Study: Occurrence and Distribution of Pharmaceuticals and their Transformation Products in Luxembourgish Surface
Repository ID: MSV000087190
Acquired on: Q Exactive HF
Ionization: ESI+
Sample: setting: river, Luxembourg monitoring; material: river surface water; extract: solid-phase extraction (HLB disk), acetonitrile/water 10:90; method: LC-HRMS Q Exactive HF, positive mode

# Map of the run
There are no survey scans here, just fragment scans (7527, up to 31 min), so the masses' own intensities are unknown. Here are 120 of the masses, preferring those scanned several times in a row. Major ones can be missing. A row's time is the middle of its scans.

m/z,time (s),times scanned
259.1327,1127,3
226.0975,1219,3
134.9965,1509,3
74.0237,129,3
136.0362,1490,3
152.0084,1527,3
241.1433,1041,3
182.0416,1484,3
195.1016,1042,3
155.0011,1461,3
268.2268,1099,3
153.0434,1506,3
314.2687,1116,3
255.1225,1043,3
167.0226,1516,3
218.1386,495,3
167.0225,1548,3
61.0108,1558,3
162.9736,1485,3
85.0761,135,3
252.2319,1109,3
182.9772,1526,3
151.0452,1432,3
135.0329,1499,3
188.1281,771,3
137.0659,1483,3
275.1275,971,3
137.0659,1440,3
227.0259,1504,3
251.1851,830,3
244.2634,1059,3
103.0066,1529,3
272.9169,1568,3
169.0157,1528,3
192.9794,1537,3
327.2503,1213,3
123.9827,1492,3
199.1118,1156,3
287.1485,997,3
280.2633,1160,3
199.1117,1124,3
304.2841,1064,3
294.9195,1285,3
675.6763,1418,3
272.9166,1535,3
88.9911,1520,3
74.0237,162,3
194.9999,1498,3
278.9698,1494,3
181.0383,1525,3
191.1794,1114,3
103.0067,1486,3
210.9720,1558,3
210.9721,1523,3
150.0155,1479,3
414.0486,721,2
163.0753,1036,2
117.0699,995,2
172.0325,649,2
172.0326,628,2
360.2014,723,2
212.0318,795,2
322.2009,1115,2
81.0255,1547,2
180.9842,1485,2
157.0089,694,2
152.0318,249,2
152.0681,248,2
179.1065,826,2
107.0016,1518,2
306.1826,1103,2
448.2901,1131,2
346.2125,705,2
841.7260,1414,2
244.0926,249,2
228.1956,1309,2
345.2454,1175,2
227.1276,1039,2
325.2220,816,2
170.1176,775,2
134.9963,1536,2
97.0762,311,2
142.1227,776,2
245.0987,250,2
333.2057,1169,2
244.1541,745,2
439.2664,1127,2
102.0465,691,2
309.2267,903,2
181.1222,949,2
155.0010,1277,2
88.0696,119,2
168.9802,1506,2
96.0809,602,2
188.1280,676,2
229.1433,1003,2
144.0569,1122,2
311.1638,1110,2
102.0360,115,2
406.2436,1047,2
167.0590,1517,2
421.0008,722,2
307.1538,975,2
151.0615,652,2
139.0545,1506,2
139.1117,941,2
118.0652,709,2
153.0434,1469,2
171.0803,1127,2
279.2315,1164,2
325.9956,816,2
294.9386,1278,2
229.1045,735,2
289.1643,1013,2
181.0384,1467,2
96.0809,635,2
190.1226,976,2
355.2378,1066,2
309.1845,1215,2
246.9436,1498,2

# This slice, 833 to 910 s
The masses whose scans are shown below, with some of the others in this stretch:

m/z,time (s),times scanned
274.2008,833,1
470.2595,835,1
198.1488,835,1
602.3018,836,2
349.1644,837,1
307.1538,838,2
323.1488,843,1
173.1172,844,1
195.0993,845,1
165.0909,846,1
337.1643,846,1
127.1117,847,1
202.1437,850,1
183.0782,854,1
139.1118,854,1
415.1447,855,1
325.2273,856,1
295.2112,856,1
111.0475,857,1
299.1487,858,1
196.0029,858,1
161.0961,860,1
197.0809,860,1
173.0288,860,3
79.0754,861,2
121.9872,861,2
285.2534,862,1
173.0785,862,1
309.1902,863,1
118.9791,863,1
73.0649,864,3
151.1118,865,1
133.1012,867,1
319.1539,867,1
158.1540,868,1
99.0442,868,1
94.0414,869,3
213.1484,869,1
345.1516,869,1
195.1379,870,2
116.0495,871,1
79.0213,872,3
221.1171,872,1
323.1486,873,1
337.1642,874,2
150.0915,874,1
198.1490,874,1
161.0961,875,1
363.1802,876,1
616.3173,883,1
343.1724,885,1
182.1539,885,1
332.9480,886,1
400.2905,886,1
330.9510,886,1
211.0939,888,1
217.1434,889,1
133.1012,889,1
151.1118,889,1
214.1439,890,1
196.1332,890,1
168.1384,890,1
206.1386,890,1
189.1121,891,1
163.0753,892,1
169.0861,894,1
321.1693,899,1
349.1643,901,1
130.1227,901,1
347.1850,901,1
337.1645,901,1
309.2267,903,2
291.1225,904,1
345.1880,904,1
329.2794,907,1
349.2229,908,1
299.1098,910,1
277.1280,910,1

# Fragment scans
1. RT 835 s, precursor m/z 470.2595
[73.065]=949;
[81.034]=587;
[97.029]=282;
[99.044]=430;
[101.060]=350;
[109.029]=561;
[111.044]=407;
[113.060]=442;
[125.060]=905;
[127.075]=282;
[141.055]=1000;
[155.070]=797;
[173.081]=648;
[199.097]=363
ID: Best ion formula, uncertain: C20H40NO11+. (p = 0.83).
Peaks:
73.065 C4H9O+
81.034 C5H5O+
97.029 C5H5O2+
99.044 C5H7O2+
101.060 C5H9O2+
109.029 C6H5O2+
111.044 C6H7O2+
113.060 C6H9O2+
125.060 C7H9O2+
127.075 C7H11O2+
141.055 C7H9O3+
155.070 C8H11O3+
173.081 C8H13O4+
199.097 C10H15O4+

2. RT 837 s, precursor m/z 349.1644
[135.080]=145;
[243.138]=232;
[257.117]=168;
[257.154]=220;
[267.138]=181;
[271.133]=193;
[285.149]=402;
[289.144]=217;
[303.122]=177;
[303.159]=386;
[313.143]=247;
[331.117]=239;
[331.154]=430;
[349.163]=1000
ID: C19H25O6+; most likely C19H24O6 as [M+H]+. No structure assigned. (p = 0.92).
Peaks:
135.080 C9H11O+
243.138 C16H19O2+
257.117 C16H17O3+ (C3H8O3 lost)
257.154 C17H21O2+ (C2H4O4 lost)
267.138 C18H19O2+
271.133 C17H19O3+ (C2H6O3 lost)
285.149 C18H21O3+ (CH2O2 + H2O lost)
289.144 C17H21O4+ (C2H4O2 lost)
303.122 C17H19O5+ (C2H6O lost)
303.159 C18H23O4+ (CH2O2 lost)
313.143 C19H21O4+ (2 H2O lost)
331.154 C19H23O5+ (H2O lost)
349.163 C19H25O6+ (precursor)

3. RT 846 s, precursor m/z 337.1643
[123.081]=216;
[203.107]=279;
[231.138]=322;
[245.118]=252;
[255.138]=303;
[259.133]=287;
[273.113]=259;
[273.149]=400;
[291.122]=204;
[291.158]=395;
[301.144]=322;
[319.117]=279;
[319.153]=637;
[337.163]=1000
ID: Precursor loses 2 H2O to 301.144, CH2O2 to 291.158, C2H6O to 291.122, CH2O2 + H2O to 273.149. Small ions: 123.081 C8H11O+.

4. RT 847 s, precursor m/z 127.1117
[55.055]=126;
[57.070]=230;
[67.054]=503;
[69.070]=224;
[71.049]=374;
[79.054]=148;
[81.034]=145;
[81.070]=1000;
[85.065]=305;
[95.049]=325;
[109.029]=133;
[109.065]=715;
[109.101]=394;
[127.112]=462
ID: C8H15O+; most likely C8H14O as [M+H]+. No structure assigned. (p = 0.93).
Peaks:
55.055 C4H7+ (C4H8O lost)
57.070 C4H9+ (C4H6O lost)
67.054 C5H7+ (C3H8O lost)
69.070 C5H9+ (C3H6O lost)
71.049 C4H7O+ (C4H8 lost)
79.054 C6H7+
81.070 C6H9+ (C2H6O lost)
85.065 C5H9O+ (C3H6 lost)
109.101 C8H13+ (H2O lost)
127.112 C8H15O+ (precursor)

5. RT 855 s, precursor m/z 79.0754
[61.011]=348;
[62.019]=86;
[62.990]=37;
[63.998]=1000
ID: Best ion formula, uncertain: C3H11O2+. Another ion of the same compound would help confirm this.

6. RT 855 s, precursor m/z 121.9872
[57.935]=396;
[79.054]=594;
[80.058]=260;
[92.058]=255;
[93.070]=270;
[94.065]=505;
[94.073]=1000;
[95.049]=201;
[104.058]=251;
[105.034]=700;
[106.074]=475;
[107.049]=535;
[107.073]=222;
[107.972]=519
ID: No annotation.

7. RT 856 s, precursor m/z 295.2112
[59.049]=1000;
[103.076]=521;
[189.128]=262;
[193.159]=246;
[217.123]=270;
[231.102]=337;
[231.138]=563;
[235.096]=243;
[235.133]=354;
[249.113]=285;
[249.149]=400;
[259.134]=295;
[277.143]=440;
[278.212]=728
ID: Best ion formula, uncertain: C14H31O6+. This scan alone may not settle the call.

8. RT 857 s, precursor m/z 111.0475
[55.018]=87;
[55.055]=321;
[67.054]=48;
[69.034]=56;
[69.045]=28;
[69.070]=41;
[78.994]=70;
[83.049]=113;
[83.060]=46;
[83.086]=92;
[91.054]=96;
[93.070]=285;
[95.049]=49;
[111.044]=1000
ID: Not annotated.

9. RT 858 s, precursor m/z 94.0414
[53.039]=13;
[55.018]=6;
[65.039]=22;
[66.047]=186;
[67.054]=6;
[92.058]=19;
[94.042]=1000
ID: Precursor loses CO to 66.047. Small ions: 65.039 C5H5+, 53.039 C4H5+.

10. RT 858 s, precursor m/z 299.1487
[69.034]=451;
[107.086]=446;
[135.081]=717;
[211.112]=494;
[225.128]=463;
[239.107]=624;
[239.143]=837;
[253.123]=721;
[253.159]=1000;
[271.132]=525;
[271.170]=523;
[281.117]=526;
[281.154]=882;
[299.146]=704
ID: Best ion formula, uncertain: C16H19N4O2+. This scan alone may not settle the call. (p = 0.68).
Peaks:
69.034 C4H5O+
107.086 C8H11+
135.081 C9H11O+
239.143 C15H17N3+•
271.132 C15H17N3O2+•
281.117 C16H15N3O2+•

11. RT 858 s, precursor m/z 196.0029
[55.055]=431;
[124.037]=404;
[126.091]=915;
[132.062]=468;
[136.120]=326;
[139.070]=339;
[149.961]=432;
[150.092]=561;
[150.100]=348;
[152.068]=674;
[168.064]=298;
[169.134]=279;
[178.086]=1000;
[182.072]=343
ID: Likely iron adduct ion: FeC4H12O5+. This scan alone may not settle the call. (p = 0.95)

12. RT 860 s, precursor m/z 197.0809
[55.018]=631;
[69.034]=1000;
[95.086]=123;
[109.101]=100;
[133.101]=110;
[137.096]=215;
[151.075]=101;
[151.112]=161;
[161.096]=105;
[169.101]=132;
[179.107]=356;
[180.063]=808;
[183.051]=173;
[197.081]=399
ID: The ion is C10H13O4+. (p = 1.00).
Peaks:
55.018 C3H3O+
69.034 C4H5O+
95.086 C7H11+
109.101 C8H13+ (C2O4 lost)
151.075 C9H11O2+ (CH2O2 lost)
197.081 C10H13O4+ (precursor)
Structure candidates for C10H12O4 [M+H]+, most likely first:
Cantharidin, CC12C(=O)OC(=O)C1(C)C1CCC2O1 (0.23)
2-[(E)-but-2-enoyl]oxyethenyl (E)-but-2-enoate, CC=CC(=O)OC=COC(=O)C=CC (0.05)
not listed (0.72)

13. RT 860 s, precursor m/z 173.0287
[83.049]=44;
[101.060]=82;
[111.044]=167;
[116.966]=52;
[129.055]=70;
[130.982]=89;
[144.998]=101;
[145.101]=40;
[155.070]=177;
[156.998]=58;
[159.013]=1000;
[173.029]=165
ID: Precursor loses C2H4 to 144.998. Small ions: 111.044 C6H7O2+, 101.060 C5H9O2+.

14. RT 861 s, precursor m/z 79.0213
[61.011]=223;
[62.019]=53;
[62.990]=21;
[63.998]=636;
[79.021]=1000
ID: C2H6OS, seen as [M+H]+; assigned to Dimethyl sulfoxide, C[S+](C)[O-]. (p = 0.90).
Peaks:
61.011 C2H5S+ (H2O lost)
79.021 C2H7OS+ (precursor)
Structure candidates for C2H6OS [M+H]+, most likely first:
Dimethyl sulfoxide, C[S+](C)[O-] (0.90)
not listed (0.10)

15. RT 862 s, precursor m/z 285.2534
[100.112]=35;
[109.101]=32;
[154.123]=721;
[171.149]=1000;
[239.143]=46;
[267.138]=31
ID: Small ions: 171.149 C9H19N2O+, 154.123 C9H16NO+. Ranked ion formulas (unconfirmed): C16H33N2O2+, score 0.29.

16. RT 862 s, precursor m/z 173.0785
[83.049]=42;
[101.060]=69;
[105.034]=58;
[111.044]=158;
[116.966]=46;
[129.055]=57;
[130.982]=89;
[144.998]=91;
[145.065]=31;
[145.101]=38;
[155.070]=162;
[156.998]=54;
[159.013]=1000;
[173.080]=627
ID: Best ion formula, uncertain: C6H14NaO4+. Another ion of the same compound would help confirm this.

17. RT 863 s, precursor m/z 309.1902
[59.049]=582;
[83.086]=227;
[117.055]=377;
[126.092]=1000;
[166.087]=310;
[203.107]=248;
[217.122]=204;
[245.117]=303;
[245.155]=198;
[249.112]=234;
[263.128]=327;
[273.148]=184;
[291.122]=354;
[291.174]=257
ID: Best ion formula, uncertain: C14H29O7+. This scan alone may not settle the call.

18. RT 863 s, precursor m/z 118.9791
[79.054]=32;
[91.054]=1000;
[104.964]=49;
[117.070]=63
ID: Unassigned.

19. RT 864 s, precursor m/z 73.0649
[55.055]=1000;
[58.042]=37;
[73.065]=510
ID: C4H9O+; most likely C4H8O as [M+H]+. No structure assigned. (p = 0.95). Class: Organooxygen compounds.
Peaks:
55.055 C4H7+ (H2O lost)
73.065 C4H9O+ (precursor)
Structure candidates for C4H8O [M+H]+, most likely first:
Butanone, CCC(C)=O (0.47)
2-methylpropanal, CC(C)C=O (0.11)
not listed (0.42)

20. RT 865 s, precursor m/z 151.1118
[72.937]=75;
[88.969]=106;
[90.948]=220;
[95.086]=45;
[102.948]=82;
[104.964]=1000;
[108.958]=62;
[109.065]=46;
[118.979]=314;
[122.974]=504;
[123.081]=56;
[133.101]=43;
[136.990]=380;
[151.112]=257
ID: Best ion formula, uncertain: C10H15O+. Much of the strong signal is not assigned to this ion.

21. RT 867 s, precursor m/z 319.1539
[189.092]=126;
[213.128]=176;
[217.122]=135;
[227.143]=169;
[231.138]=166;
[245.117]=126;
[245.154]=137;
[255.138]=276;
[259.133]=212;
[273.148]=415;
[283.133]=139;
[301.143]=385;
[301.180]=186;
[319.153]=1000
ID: The ion is C18H23O5+. (p = 1.00).
Peaks:
189.092 C12H13O2+
213.128 C15H17O+
217.122 C14H17O2+
227.143 C16H19O+ (C2H4O4 lost)
231.138 C15H19O2+ (C3H4O3 lost)
245.117 C15H17O3+ (C3H6O2 lost)
245.154 C16H21O2+ (C2H2O3 lost)
255.138 C17H19O2+ (CH2O2 + H2O lost)
259.133 C16H19O3+ (C2H4O2 lost)
273.148 C17H21O3+ (CH2O2 lost)
283.133 C18H19O3+ (2 H2O lost)
301.143 C18H21O4+ (H2O lost)
319.153 C18H23O5+ (precursor)

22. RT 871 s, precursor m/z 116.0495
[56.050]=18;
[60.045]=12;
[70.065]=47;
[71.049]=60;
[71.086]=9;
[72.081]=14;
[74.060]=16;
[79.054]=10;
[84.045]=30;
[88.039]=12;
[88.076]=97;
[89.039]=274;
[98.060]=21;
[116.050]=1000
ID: The ion is C8H6N+. (p = 0.97).
Peaks:
89.039 C7H5+ (HCN lost)
116.050 C8H6N+ (precursor)

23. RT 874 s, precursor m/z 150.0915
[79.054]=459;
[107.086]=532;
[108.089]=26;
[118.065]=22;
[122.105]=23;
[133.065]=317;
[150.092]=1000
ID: The ion is C9H12NO+. (p = 1.00). Class: Benzene and substituted derivatives.
Peaks:
79.054 C6H7+ (C3H5NO lost)
107.086 C8H11+ (HNCO lost)
118.065 C8H8N+ (CH4O lost)
133.065 C9H9O+ (NH3 lost)
150.092 C9H12NO+ (precursor)

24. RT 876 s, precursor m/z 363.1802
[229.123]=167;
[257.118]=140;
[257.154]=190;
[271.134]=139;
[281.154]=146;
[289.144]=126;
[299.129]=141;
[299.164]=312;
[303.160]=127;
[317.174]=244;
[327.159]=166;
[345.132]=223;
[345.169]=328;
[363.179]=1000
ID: C20H27O6+; most likely C20H26O6 as [M+H]+. No structure assigned. (p = 0.93).
Peaks:
229.123 C15H17O2+
257.118 C16H17O3+
257.154 C17H21O2+
271.134 C17H19O3+ (C3H8O3 lost)
281.154 C19H21O2+
289.144 C17H21O4+ (C3H6O2 lost)
299.129 C18H19O4+
299.164 C19H23O3+ (CH2O2 + H2O lost)
303.160 C18H23O4+ (C2H4O2 lost)
317.174 C19H25O4+ (CH2O2 lost)
327.159 C20H23O4+ (2 H2O lost)
345.169 C20H25O5+ (H2O lost)
363.179 C20H27O6+ (precursor)

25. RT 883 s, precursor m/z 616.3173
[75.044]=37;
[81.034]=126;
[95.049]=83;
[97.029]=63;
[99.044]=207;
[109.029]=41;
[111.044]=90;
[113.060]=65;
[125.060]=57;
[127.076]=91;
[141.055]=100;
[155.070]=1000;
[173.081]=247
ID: C26H50NO15+; most likely C26H46O15 as [M+NH4]+. No structure assigned. (p = 0.90).
Peaks:
81.034 C5H5O+
95.049 C6H7O+
97.029 C5H5O2+
99.044 C5H7O2+
109.029 C6H5O2+
111.044 C6H7O2+
113.060 C6H9O2+
125.060 C7H9O2+
127.076 C7H11O2+
141.055 C7H9O3+
155.070 C8H11O3+
173.081 C8H13O4+

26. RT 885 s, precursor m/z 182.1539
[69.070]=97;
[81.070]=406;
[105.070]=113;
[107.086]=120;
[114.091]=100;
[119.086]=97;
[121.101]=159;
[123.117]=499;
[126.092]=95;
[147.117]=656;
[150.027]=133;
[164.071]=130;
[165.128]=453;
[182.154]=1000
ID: The ion is C11H20NO+. (p = 0.97).
Peaks:
69.070 C5H9+
81.070 C6H9+
105.070 C8H9+
107.086 C8H11+ (C3H9NO lost)
114.091 C6H12NO+ (C5H8 lost)
119.086 C9H11+
121.101 C9H13+ (C2H7NO lost)
123.117 C9H15+ (C2H5NO lost)
126.092 C7H12NO+ (C4H8 lost)
147.117 C11H15+ (H2O + NH3 lost)
165.128 C11H17O+ (NH3 lost)
182.154 C11H20NO+ (precursor)

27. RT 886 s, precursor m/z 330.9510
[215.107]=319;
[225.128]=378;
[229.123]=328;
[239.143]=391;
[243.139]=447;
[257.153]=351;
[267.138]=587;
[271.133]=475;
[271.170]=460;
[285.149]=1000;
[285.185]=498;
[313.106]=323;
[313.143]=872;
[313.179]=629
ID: Not annotated.

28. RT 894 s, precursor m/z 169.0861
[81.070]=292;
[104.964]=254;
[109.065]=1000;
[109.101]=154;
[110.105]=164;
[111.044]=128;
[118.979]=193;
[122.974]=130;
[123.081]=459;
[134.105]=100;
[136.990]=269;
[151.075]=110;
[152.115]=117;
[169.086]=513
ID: C9H13O3+; most likely C9H12O3 as [M+H]+. No structure assigned. (p = 0.81).
Peaks:
81.070 C6H9+ (C3H4O3 lost)
109.065 C7H9O+ (C2H4O2 lost)
111.044 C6H7O2+ (C3H6O lost)
123.081 C8H11O+ (CH2O2 lost)
151.075 C9H11O2+ (H2O lost)
169.086 C9H13O3+ (precursor)

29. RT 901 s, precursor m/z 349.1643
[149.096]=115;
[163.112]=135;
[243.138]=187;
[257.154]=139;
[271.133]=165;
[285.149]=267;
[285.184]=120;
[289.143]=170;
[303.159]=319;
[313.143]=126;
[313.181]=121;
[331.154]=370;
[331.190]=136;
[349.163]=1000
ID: C19H25O6+; most likely C19H24O6 as [M+H]+. No structure assigned. (p = 0.83).
Peaks:
149.096 C10H13O+
163.112 C11H15O+
243.138 C16H19O2+
257.154 C17H21O2+ (C2H4O4 lost)
271.133 C17H19O3+ (C2H6O3 lost)
285.149 C18H21O3+ (CH2O2 + H2O lost)
289.143 C17H21O4+ (C2H4O2 lost)
303.159 C18H23O4+ (CH2O2 lost)
313.143 C19H21O4+ (2 H2O lost)
331.154 C19H23O5+ (H2O lost)
349.163 C19H25O6+ (precursor)

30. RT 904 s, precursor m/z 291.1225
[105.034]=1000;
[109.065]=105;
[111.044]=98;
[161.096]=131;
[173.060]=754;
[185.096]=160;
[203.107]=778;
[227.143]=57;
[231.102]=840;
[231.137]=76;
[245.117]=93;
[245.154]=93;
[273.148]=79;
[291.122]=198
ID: C16H19O5+; most likely C16H18O5 as [M+H]+. No structure assigned. (p = 0.75).
Peaks:
105.034 C7H5O+
109.065 C7H9O+
111.044 C6H7O2+
161.096 C11H13O+
173.060 C11H9O2+
185.096 C13H13O+
203.107 C13H15O2+ (C3H4O3 lost)
231.102 C14H15O3+ (C2H4O2 lost)
245.117 C15H17O3+ (CH2O2 lost)
291.122 C16H19O5+ (precursor)

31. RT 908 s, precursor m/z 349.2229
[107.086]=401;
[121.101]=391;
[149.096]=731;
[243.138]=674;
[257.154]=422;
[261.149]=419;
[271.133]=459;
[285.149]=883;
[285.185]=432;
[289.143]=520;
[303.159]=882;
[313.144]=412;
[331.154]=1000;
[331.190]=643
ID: Small ions: 149.096 C10H13O+, 121.101 C9H13+, 107.086 C8H11+.

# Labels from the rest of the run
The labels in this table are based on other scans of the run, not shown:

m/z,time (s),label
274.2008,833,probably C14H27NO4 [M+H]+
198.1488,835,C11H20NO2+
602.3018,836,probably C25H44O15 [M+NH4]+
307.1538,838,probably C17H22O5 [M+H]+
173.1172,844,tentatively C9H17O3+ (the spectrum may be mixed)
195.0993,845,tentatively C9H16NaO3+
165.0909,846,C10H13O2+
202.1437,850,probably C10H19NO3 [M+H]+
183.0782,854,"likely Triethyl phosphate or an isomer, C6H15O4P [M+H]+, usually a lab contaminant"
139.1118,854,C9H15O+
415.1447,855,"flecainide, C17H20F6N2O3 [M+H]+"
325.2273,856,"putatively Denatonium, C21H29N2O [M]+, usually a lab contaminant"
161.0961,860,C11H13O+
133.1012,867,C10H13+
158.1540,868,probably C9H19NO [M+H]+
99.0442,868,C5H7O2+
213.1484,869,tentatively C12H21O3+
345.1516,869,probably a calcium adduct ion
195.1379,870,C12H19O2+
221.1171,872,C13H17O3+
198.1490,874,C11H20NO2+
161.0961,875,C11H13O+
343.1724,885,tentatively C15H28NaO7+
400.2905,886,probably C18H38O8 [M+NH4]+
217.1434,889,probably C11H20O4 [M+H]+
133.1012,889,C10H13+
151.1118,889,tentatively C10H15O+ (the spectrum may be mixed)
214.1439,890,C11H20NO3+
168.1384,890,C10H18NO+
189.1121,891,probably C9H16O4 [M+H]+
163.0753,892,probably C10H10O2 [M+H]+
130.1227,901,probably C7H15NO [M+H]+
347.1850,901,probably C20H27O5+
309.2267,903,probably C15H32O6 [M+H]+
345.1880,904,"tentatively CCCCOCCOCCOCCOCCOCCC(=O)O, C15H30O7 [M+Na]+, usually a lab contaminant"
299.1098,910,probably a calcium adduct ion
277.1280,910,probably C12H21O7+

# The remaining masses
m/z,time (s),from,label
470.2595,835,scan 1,tentatively C20H40NO11+
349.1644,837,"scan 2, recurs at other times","probably C19H24O6 [M+H]+ (perhaps background, or a peak's tail)"
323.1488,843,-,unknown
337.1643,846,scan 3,unknown
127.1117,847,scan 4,probably C8H14O [M+H]+
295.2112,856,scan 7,tentatively C14H31O6+
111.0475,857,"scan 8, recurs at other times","unknown (perhaps background, or a peak's tail)"
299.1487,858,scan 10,tentatively C16H19N4O2+
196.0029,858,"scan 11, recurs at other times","probably an iron adduct ion (perhaps background, or a peak's tail)"
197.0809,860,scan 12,C10H13O4+
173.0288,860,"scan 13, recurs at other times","unknown (perhaps background, or a peak's tail)"
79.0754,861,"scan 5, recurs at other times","tentatively C3H11O2+ (perhaps background, or a peak's tail)"
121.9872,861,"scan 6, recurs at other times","unknown (perhaps background, or a peak's tail)"
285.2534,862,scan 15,unknown
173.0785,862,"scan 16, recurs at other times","tentatively C6H14NaO4+ (perhaps background, or a peak's tail)"
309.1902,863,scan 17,tentatively C14H29O7+
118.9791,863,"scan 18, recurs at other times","unknown (perhaps background, or a peak's tail)"
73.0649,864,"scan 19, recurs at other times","probably C4H8O [M+H]+ (perhaps background, or a peak's tail)"
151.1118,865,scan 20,tentatively C10H15O+ (the spectrum may be mixed)
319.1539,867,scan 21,C18H23O5+
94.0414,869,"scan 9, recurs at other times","unknown (perhaps background, or a peak's tail)"
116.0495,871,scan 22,C8H6N+
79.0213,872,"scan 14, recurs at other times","Dimethyl sulfoxide, C2H6OS [M+H]+, usually a lab contaminant (perhaps background, or a peak's tail)"
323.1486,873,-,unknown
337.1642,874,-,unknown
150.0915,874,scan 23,C9H12NO+
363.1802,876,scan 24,probably C20H26O6 [M+H]+
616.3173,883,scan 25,probably C26H46O15 [M+NH4]+
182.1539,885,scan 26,C11H20NO+
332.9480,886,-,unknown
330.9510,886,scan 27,unknown
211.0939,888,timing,probably [M+Na]+ of the molecule that gives 189.1121 (C9H16O4)
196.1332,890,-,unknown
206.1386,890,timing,probably [M+NH4]+ of the molecule that gives 189.1121 (C9H16O4)
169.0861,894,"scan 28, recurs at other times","probably C9H12O3 [M+H]+ (perhaps background, or a peak's tail)"
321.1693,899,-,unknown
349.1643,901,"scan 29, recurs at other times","probably C19H24O6 [M+H]+ (perhaps background, or a peak's tail)"
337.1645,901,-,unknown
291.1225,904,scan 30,probably C16H18O5 [M+H]+
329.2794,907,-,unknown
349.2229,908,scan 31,unknown

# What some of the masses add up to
- At 891 s, 3 masses probably come from one molecule, C9H16O4: 189.1121 [M+H]+, 211.0939 [M+Na]+ and 206.1386 [M+NH4]+.